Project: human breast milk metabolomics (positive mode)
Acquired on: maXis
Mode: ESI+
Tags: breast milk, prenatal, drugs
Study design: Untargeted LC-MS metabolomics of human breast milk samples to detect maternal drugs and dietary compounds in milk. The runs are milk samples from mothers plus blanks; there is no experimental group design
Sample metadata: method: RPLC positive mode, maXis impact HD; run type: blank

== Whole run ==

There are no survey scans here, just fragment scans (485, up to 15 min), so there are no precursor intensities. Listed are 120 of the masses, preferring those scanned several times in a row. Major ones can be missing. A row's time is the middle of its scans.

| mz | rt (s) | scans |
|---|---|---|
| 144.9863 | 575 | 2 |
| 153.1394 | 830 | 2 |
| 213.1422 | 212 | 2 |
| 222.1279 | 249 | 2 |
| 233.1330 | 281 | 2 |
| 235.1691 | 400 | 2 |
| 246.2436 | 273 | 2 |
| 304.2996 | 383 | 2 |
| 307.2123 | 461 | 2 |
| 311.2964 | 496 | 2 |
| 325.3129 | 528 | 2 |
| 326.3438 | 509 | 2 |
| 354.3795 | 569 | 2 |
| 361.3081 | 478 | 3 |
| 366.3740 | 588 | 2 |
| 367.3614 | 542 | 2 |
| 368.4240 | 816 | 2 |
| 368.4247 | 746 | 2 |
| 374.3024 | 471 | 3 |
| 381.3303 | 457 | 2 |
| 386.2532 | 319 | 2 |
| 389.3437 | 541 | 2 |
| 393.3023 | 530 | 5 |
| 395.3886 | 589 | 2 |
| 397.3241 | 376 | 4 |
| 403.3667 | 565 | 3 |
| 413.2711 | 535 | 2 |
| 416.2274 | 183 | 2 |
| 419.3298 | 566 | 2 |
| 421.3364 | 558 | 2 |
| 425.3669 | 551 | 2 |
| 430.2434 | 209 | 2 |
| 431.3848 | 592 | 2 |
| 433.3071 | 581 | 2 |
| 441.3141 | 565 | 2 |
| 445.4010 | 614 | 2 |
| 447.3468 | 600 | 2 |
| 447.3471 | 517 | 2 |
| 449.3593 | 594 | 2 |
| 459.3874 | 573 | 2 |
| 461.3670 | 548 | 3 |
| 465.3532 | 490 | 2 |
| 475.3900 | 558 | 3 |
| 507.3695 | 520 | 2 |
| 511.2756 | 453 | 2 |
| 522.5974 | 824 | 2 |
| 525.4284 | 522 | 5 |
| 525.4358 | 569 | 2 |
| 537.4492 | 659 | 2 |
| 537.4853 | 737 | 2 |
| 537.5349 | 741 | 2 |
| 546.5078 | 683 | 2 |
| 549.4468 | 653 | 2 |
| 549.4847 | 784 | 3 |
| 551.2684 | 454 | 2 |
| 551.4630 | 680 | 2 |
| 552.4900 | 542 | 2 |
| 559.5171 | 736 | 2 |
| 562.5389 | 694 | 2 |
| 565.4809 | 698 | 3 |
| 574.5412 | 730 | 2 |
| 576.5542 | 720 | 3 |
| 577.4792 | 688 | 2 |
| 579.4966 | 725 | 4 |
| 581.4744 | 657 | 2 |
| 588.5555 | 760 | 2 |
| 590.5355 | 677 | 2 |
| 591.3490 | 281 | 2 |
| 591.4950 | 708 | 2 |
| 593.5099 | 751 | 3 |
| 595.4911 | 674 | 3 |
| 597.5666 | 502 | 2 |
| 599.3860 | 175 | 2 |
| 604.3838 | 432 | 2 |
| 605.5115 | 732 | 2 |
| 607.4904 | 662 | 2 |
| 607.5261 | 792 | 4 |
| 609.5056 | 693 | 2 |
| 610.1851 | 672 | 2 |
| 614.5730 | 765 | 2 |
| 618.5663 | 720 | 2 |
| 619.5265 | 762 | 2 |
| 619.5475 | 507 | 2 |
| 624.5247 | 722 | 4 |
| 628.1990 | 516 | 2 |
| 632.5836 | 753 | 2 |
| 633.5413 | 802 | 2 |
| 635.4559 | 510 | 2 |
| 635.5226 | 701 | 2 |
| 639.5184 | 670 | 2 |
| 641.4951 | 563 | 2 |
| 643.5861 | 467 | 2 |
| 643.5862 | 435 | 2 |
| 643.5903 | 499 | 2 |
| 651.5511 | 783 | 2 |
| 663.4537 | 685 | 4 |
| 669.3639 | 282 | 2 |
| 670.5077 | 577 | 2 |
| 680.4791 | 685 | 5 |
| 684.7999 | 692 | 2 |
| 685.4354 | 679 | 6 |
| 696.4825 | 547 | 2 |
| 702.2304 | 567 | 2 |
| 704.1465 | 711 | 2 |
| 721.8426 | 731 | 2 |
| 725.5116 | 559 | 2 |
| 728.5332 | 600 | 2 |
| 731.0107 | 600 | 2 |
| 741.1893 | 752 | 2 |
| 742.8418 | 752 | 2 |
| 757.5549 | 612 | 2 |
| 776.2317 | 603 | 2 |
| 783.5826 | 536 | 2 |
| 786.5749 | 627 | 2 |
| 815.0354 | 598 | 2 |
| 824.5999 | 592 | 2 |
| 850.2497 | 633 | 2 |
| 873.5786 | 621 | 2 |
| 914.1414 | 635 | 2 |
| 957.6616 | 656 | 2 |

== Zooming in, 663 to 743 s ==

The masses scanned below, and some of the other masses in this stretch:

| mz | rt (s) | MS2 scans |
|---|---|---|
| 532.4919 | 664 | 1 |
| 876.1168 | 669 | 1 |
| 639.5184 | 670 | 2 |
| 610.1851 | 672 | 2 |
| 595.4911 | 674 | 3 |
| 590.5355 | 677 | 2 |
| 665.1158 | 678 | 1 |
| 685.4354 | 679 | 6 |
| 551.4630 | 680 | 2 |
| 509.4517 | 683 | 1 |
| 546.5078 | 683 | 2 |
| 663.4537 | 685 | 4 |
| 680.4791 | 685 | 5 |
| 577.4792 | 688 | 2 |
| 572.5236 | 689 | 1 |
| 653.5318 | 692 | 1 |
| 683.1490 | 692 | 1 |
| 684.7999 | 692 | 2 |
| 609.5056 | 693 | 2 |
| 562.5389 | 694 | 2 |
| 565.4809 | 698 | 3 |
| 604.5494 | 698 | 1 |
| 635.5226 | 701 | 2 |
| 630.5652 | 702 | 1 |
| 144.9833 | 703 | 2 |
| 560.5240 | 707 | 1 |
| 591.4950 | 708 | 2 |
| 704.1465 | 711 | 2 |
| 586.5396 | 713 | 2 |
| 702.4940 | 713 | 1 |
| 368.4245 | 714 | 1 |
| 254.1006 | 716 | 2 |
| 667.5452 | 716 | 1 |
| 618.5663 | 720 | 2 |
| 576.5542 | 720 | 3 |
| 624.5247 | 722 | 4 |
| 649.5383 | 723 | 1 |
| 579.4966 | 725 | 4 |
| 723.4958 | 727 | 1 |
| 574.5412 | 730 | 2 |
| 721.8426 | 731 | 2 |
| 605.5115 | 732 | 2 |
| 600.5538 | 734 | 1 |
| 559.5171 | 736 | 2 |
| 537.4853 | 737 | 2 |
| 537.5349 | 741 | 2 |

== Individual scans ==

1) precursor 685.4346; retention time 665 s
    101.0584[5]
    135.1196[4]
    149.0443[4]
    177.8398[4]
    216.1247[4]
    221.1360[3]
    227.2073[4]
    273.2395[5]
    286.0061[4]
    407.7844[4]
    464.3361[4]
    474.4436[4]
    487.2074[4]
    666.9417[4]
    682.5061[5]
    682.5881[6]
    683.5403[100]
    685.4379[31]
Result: Ion formula probably C42H63NaO4P+. Another ion of the same compound would help confirm this. Some main peaks are unassigned, so the spectrum may be mixed.

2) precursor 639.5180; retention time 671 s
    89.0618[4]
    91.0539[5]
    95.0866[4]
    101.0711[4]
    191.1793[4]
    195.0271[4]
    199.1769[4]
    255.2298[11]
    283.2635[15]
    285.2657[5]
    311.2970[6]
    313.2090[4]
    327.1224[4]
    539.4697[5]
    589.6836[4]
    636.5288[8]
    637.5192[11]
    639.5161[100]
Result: Fragments with one fitting formula: 101.0711 C4H9N2O+, 95.0866 C7H11+. No formula scored well. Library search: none.

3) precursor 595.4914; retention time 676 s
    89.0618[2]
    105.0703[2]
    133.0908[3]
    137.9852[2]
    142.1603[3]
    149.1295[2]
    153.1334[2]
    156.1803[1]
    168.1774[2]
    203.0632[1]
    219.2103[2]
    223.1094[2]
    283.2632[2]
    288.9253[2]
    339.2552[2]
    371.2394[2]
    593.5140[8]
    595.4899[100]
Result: Fragments with one fitting formula: 142.1603 C9H20N+, 105.0703 C8H9+. No formula scored well. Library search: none.

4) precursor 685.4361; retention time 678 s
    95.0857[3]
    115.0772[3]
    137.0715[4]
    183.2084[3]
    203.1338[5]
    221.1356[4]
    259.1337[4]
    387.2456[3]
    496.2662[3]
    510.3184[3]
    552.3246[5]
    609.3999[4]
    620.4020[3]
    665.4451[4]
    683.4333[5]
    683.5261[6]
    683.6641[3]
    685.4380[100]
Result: Ion formula probably C42H63NaO4P+. Another ion of the same compound would help confirm this.

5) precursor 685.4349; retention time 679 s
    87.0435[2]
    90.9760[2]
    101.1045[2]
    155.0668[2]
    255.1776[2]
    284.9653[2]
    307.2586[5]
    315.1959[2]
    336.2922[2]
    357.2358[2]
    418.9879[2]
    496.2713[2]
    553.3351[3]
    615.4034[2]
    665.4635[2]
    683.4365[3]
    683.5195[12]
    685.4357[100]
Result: Ion formula probably C42H63NaO4P+. Another ion of the same compound would help confirm this.

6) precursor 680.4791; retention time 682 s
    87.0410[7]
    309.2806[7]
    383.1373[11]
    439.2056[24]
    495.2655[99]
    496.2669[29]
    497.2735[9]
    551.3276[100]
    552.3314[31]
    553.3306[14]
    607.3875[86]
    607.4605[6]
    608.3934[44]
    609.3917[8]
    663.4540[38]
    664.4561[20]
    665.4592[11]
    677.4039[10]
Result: Ion formula probably C42H67NO4P+. Confidence 0.86. Likely class: Organic phosphoric acids and derivatives.
Fragment ions:
- 439.2056 C26H32O4P+
- 495.2655 C30H40O4P+
- 551.3276 C34H48O4P+
- 607.3875 C38H56O4P+
- 608.3934 C37H55NO4P+
- 663.4540 C42H64O4P+
- 664.4561 C41H63NO4P+

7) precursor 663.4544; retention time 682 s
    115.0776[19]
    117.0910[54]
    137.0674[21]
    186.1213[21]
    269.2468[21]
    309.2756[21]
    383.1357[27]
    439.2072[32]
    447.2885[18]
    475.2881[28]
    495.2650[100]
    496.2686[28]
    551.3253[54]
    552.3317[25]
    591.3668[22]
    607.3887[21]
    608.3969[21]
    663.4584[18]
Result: [M+H]+ of C42H63O4P; a weak lead is Tris(2,4-di-tert-butylphenyl)phosphate, CC(C)(C)c1ccc(OP(=O)(Oc2ccc(C(C)(C)C)cc2C(C)(C)C)Oc2ccc(C(C)(C)C)cc2C(C)(C)C)c(C(C)(C)C)c1 or something close to it.

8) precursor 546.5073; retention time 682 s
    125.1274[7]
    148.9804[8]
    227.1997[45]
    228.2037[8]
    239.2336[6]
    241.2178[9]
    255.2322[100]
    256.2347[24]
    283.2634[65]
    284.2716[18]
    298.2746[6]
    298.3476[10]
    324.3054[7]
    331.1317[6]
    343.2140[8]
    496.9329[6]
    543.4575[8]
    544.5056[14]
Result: Ranked ion formulas (unconfirmed): C32H68NO5+ 0.15. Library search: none.

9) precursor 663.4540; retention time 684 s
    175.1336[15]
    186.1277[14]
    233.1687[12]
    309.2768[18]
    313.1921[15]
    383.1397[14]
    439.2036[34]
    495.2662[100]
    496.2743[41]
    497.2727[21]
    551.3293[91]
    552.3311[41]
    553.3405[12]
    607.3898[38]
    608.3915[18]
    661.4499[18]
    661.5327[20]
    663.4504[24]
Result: [M+H]+ of C42H63O4P; a weak lead is Tris(2,4-di-tert-butylphenyl)phosphate, CC(C)(C)c1ccc(OP(=O)(Oc2ccc(C(C)(C)C)cc2C(C)(C)C)Oc2ccc(C(C)(C)C)cc2C(C)(C)C)c(C(C)(C)C)c1 or something close to it. Confidence 0.69.
Chance of each structure for C42H63O4P [M+H]+:
- Tris(2,4-di-tert-butylphenyl)phosphate, CC(C)(C)c1ccc(OP(=O)(Oc2ccc(C(C)(C)C)cc2C(C)(C)C)Oc2ccc(C(C)(C)C)cc2C(C)(C)C)c(C(C)(C)C)c1: 0.39
- other: 0.61
Fragment ions:
- 313.1921 C17H30O3P+
- 383.1397 C22H24O4P+
- 439.2036 C26H32O4P+
- 495.2662 C30H40O4P+
- 551.3293 C34H48O4P+
- 553.3405 C34H50O4P+
- 607.3898 C38H56O4P+
- 663.4504 C42H64O4P+ precursor

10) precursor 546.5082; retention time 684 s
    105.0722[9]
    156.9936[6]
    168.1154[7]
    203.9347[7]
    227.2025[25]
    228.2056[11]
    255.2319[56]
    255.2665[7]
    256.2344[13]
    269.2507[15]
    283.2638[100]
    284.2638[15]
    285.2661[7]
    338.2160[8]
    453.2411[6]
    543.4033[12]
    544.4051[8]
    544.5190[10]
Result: Ranked ion formulas (unconfirmed): C32H68NO5+ 0.21. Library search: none.

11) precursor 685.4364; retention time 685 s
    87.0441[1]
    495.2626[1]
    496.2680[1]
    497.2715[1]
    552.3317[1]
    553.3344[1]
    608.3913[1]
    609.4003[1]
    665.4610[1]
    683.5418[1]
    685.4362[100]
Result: Ion formula probably C42H63NaO4P+. Another ion of the same compound would help confirm this.

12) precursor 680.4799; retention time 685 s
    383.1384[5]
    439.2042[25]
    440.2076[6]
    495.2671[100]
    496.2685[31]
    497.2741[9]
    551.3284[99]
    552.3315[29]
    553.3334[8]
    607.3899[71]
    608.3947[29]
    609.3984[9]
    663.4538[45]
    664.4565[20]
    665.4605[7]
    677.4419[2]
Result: Comes out with scan 7, and the two masses fit one molecule, C42H63O4P, as [M+H]+ there and [M+NH4]+ here. Likely Tris(2,4-di-tert-butylphenyl)phosphate, CC(C)(C)c1ccc(OP(=O)(Oc2ccc(C(C)(C)C)cc2C(C)(C)C)Oc2ccc(C(C)(C)C)cc2C(C)(C)C)c(C(C)(C)C)c1 (C42H63O4P, [M+NH4]+). Confidence 0.80. Likely class: Organic phosphoric acids and derivatives.
Chance of each structure for C42H63O4P [M+NH4]+:
- Tris(2,4-di-tert-butylphenyl)phosphate, CC(C)(C)c1ccc(OP(=O)(Oc2ccc(C(C)(C)C)cc2C(C)(C)C)Oc2ccc(C(C)(C)C)cc2C(C)(C)C)c(C(C)(C)C)c1: 0.80
- other: 0.20
Fragment ions:
- 383.1384 C22H24O4P+
- 439.2042 C26H32O4P+
- 495.2671 C30H40O4P+
- 551.3284 C34H48O4P+
- 607.3899 C38H56O4P+
- 663.4538 C42H64O4P+

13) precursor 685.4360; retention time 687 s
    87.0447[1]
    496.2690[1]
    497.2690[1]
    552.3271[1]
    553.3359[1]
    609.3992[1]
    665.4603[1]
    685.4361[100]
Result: Ion formula probably C42H63NaO4P+. Another ion of the same compound would help confirm this.

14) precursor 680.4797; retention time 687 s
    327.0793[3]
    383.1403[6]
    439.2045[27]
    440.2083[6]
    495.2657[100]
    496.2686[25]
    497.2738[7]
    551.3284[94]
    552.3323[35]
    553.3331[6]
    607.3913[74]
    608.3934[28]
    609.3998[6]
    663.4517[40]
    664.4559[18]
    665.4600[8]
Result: Appears at about the same time as scan 7, and together they fit one molecule, C42H63O4P, as [M+H]+ there and [M+NH4]+ here. The ion is then C42H67NO4P+.
Fragment ions:
- 383.1403 C22H24O4P+
- 439.2045 C26H32O4P+
- 495.2657 C30H40O4P+
- 551.3284 C34H48O4P+
- 607.3913 C38H56O4P+
- 663.4517 C42H64O4P+

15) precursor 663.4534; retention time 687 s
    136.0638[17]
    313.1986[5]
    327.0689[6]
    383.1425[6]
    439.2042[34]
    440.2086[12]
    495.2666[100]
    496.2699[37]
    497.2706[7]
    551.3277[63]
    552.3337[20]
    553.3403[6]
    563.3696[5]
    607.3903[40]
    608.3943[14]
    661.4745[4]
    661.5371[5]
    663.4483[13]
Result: Comes out with scan 12, and the two masses fit one molecule, C42H63O4P, as [M+NH4]+ there and [M+H]+ here. C42H63O4P, [M+H]+: Tris(2,4-di-tert-butylphenyl)phosphate or an isomer (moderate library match). CC(C)(C)c1ccc(OP(=O)(Oc2ccc(C(C)(C)C)cc2C(C)(C)C)Oc2ccc(C(C)(C)C)cc2C(C)(C)C)c(C(C)(C)C)c1. Compound class: Organic acids and derivatives > Organic phosphoric acids and derivatives.
Fragment ions:
- 383.1425 C22H24O4P+
- 439.2042 C26H32O4P+
- 495.2666 C30H40O4P+
- 551.3277 C34H48O4P+
- 553.3403 C34H50O4P+
- 607.3903 C38H56O4P+
- 663.4483 C42H64O4P+ precursor

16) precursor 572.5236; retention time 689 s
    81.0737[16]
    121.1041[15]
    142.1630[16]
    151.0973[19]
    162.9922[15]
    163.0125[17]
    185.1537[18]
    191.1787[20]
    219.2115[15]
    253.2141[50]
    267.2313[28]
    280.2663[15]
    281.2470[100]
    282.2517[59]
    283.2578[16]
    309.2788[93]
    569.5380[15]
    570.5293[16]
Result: No formula scored well. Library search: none.

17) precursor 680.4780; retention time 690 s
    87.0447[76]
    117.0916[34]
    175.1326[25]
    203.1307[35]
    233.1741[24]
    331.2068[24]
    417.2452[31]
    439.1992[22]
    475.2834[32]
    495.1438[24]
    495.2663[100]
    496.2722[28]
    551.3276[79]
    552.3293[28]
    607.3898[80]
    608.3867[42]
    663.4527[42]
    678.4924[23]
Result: Comes out with scan 7, and together they fit one molecule, C42H63O4P, as [M+H]+ there and [M+NH4]+ here. So this ion is probably C42H67NO4P+.
Fragment ions:
- 495.2663 C30H40O4P+
- 551.3276 C34H48O4P+
- 607.3898 C38H56O4P+
- 608.3867 C37H55NO4P+
- 663.4527 C42H64O4P+

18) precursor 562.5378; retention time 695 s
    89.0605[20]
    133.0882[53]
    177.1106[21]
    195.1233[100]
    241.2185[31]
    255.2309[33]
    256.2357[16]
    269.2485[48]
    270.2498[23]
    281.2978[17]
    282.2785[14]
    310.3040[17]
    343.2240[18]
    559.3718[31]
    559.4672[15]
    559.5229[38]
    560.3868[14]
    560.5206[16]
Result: Fragments with one fitting formula: 89.0605 C4H9O2+. Commonly read as 89.0605 (polyethylene glycol unit), though other structures fit. No formula scored well. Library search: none.

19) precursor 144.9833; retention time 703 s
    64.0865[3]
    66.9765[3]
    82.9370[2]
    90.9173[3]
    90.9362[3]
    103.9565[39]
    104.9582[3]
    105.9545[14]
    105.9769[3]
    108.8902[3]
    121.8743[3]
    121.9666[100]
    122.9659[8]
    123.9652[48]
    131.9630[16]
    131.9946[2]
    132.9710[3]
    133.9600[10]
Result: Likely inorganic or metal-containing ion. Confidence 0.80.

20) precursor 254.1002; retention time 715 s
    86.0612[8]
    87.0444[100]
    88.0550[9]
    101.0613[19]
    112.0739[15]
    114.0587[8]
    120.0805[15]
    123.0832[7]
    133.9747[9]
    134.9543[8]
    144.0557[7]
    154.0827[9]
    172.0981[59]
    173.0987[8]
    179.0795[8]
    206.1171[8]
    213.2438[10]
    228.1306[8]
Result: C10H17NNaO5+; most likely C10H17NO5 as [M+Na]+. No structure assigned. Confidence 0.75. Likely class: Carboxylic acids and derivatives. This scan alone may not settle the call.
Chance of each structure for C10H17NO5 [M+Na]+:
- 2-[acetyl(2-acetyloxyethyl)amino]ethyl acetate, CC(=O)OCCN(CCOC(C)=O)C(C)=O: 0.37
- other: 0.63
Fragment ions:
- 86.0612 C4H8NO+
- 87.0444 C4H7O2+
- 101.0613 C5H9O2+
- 112.0739 C4H11NNaO+
- 120.0805 C8H10N+
- 154.0827 C6H13NNaO2+
- 172.0981 C8H14NO3+

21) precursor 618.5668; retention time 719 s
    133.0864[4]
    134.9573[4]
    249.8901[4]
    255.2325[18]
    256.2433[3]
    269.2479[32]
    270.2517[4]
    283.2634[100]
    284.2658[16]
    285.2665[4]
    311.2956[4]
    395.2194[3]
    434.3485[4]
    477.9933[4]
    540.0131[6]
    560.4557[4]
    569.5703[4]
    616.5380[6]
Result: Ion formula probably C36H76NO6+. Confidence 0.66.
Chance of each structure for C36H72O6 [M+NH4]+:
- 2-[2-[2-(2-dodecoxyethoxy)ethoxy]ethoxy]ethyl hexadecanoate, CCCCCCCCCCCCCCCC(=O)OCCOCCOCCOCCOCCCCCCCCCCCC: 0.10
- CCCCCCCCCCCCCCCCCCCCCCCCCCCC(=O)OCCOCCOCCOCCO (in silico): 0.09
- 2-(hydroxymethyl)-6-triacontan-2-yloxyoxane-3,4,5-triol, CCCCCCCCCCCCCCCCCCCCCCCCCCCCC(C)OC1OC(CO)C(O)C(O)C1O: 0.03
- other: 0.78
Fragment ions:
- 255.2325 C16H31O2+
- 269.2479 C17H33O2+
- 283.2634 C18H35O2+
- 311.2956 C20H39O2+

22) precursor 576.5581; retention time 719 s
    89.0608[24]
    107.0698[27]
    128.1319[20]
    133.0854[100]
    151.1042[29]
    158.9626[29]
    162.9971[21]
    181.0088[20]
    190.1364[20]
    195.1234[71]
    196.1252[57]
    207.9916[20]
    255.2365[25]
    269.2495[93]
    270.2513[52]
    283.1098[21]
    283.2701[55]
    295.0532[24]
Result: Fragments with one fitting formula: 107.0698 C4H11O3+, 89.0608 C4H9O2+. Commonly read as 89.0608 (polyethylene glycol unit), though other structures fit. No formula scored well. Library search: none.

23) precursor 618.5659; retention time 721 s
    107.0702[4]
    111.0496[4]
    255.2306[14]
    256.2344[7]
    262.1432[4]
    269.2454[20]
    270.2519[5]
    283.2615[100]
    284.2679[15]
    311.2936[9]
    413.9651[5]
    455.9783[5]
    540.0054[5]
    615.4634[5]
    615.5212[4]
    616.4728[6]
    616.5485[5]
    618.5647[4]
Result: Ranked ion formulas (unconfirmed): C36H76NO6+ 0.60. If right, neutral C36H72O6, [M+NH4]+. If C36H76NO6+: peaks explained: 311.2936 C20H39O2+, 283.2615 C18H35O2+, 269.2454 C17H33O2+, 255.2306 C16H31O2+, 107.0702 C4H11O3+. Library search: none.

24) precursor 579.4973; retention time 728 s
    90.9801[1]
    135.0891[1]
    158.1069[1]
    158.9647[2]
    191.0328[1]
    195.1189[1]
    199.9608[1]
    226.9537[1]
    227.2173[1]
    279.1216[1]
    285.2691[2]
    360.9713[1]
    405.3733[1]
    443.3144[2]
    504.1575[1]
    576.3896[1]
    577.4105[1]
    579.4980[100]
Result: Ion formula probably C34H68NaO5+. Another ion of the same compound would help confirm this.

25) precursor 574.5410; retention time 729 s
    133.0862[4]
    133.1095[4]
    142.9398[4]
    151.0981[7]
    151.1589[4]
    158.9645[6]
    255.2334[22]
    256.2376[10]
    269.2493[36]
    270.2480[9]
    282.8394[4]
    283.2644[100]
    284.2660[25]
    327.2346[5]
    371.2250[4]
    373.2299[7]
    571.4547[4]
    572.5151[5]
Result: C34H72NO5+; most likely C34H68O5 as [M+NH4]+. No structure assigned. This scan alone may not settle the call. Confidence 0.71.
Chance of each structure for C34H68O5 [M+NH4]+:
- 2-[2-(2-tetradecoxyethoxy)ethoxy]ethyl tetradecanoate, CCCCCCCCCCCCCCOCCOCCOCCOC(=O)CCCCCCCCCCCCC: 0.16
- 2-[2-(2-dodecoxyethoxy)ethoxy]ethyl hexadecanoate, CCCCCCCCCCCCCCCC(=O)OCCOCCOCCOCCCCCCCCCCCC: 0.09
- CCCCCCCCCCCCCCCCCCCCCCCCCCCC(=O)OCCOCCOCCO (in silico): 0.07
- other: 0.68
Fragment ions:
- 151.0981 C6H15O4+
- 255.2334 C16H31O2+
- 269.2493 C17H33O2+
- 283.2644 C18H35O2+

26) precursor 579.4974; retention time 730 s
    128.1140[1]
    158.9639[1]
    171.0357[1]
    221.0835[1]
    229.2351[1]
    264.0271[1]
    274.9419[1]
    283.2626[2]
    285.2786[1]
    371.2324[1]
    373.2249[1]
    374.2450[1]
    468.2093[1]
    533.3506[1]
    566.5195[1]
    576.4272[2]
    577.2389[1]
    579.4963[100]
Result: Comes out with scan 25, and together they fit one molecule, C34H68O5, as [M+NH4]+ there and [M+Na]+ here. That would make the ion C34H68NaO5+.

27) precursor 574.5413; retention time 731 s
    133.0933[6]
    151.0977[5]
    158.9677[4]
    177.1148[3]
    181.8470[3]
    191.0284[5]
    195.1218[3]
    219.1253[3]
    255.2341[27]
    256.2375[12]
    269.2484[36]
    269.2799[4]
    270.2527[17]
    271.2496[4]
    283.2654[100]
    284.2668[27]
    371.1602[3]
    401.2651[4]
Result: C34H72NO5+; most likely C34H68O5 as [M+NH4]+. No structure assigned. Confidence 0.70.
Chance of each structure for C34H68O5 [M+NH4]+:
- 2-[2-(2-tetradecoxyethoxy)ethoxy]ethyl tetradecanoate, CCCCCCCCCCCCCCOCCOCCOCCOC(=O)CCCCCCCCCCCCC: 0.22
- 2-[2-(2-dodecoxyethoxy)ethoxy]ethyl hexadecanoate, CCCCCCCCCCCCCCCC(=O)OCCOCCOCCOCCCCCCCCCCCC: 0.13
- CCCCCCCCCCCCCCCCCCCCCCCCCCCC(=O)OCCOCCOCCO (in silico): 0.09
- other: 0.56
Fragment ions:
- 151.0977 C6H15O4+
- 255.2341 C16H31O2+
- 269.2484 C17H33O2+
- 283.2654 C18H35O2+

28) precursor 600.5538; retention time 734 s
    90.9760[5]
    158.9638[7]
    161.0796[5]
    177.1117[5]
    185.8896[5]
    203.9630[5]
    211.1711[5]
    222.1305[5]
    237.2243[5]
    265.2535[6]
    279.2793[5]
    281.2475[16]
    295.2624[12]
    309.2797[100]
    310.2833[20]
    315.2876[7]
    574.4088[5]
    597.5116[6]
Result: Ranked ion formulas (unconfirmed): C36H74NO5+ 0.36. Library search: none.

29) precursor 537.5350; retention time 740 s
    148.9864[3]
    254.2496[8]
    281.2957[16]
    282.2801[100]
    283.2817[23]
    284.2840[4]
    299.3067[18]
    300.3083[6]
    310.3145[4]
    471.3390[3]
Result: [M+H]+ of C34H68N2O2; a weak lead is N-[2-(hexadecanoylamino)ethyl]hexadecanamide, CCCCCCCCCCCCCCCC(=O)NCCNC(=O)CCCCCCCCCCCCCCC or something close to it. Confidence 0.66.
Fragment ions:
- 254.2496 C16H32NO+
- 281.2957 C18H37N2+
- 282.2801 C18H36NO+
- 299.3067 C18H39N2O+

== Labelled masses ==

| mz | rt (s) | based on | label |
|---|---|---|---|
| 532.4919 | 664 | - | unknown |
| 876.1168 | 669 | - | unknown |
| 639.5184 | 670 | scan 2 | unknown |
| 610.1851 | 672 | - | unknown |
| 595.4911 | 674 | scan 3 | unknown |
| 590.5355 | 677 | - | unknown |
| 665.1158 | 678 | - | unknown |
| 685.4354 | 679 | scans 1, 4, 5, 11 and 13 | tentatively C42H63NaO4P+ (the spectrum may be mixed) |
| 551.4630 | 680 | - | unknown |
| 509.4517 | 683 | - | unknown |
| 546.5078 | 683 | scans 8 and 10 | unknown |
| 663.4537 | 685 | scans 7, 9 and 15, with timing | probably [M+H]+ of the molecule that gives 680.4791 (likely Tris(2,4-di-tert-butylphenyl)phosphate), usually a lab contaminant |
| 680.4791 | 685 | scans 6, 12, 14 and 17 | likely Tris(2,4-di-tert-butylphenyl)phosphate, C42H63O4P [M+NH4]+, usually a lab contaminant |
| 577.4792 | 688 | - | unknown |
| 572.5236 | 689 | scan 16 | unknown |
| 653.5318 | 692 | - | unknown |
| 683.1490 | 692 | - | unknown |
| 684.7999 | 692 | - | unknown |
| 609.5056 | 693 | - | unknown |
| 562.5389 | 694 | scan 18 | unknown |
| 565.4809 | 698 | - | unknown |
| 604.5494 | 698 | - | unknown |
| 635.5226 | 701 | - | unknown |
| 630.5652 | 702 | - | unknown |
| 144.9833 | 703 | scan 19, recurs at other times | probably an inorganic or metal-containing ion (perhaps background, or a peak's tail) |
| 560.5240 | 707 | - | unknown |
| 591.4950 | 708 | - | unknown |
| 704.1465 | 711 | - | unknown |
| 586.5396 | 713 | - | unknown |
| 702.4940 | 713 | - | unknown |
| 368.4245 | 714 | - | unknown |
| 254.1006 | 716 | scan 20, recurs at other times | probably C10H17NO5 [M+Na]+ (perhaps background, or a peak's tail) |
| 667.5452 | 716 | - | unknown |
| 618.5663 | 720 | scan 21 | tentatively C36H76NO6+ |
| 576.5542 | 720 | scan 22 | unknown |
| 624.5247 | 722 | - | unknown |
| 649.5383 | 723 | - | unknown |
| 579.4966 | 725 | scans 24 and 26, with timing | probably [M+Na]+ of the molecule that gives 574.5412 (C34H68O5) |
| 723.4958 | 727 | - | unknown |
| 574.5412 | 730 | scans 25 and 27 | probably C34H68O5 [M+NH4]+ |
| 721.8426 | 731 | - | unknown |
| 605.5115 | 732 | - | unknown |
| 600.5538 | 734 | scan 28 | unknown |
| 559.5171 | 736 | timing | probably [M+Na]+ of the molecule that gives 537.5349 (tentatively N-[2-(hexadecanoylamino)ethyl]hexadecanamide or an isomer), usually a lab contaminant |
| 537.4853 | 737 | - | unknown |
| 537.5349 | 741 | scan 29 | tentatively N-[2-(hexadecanoylamino)ethyl]hexadecanamide or an isomer, C34H68N2O2 [M+H]+, usually a lab contaminant |

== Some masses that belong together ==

- At 685 s, 2 masses probably come from one molecule, likely Tris(2,4-di-tert-butylphenyl)phosphate (C42H63O4P), usually a lab contaminant: 680.4791 [M+NH4]+ and 663.4537 [M+H]+.
- At 730 s, 2 masses probably come from one molecule, C34H68O5: 574.5412 [M+NH4]+ and 579.4966 [M+Na]+.
- At 741 s, 2 masses probably come from one molecule, tentatively N-[2-(hexadecanoylamino)ethyl]hexadecanamide or an isomer (C34H68N2O2), usually a lab contaminant: 537.5349 [M+H]+ and 559.5171 [M+Na]+.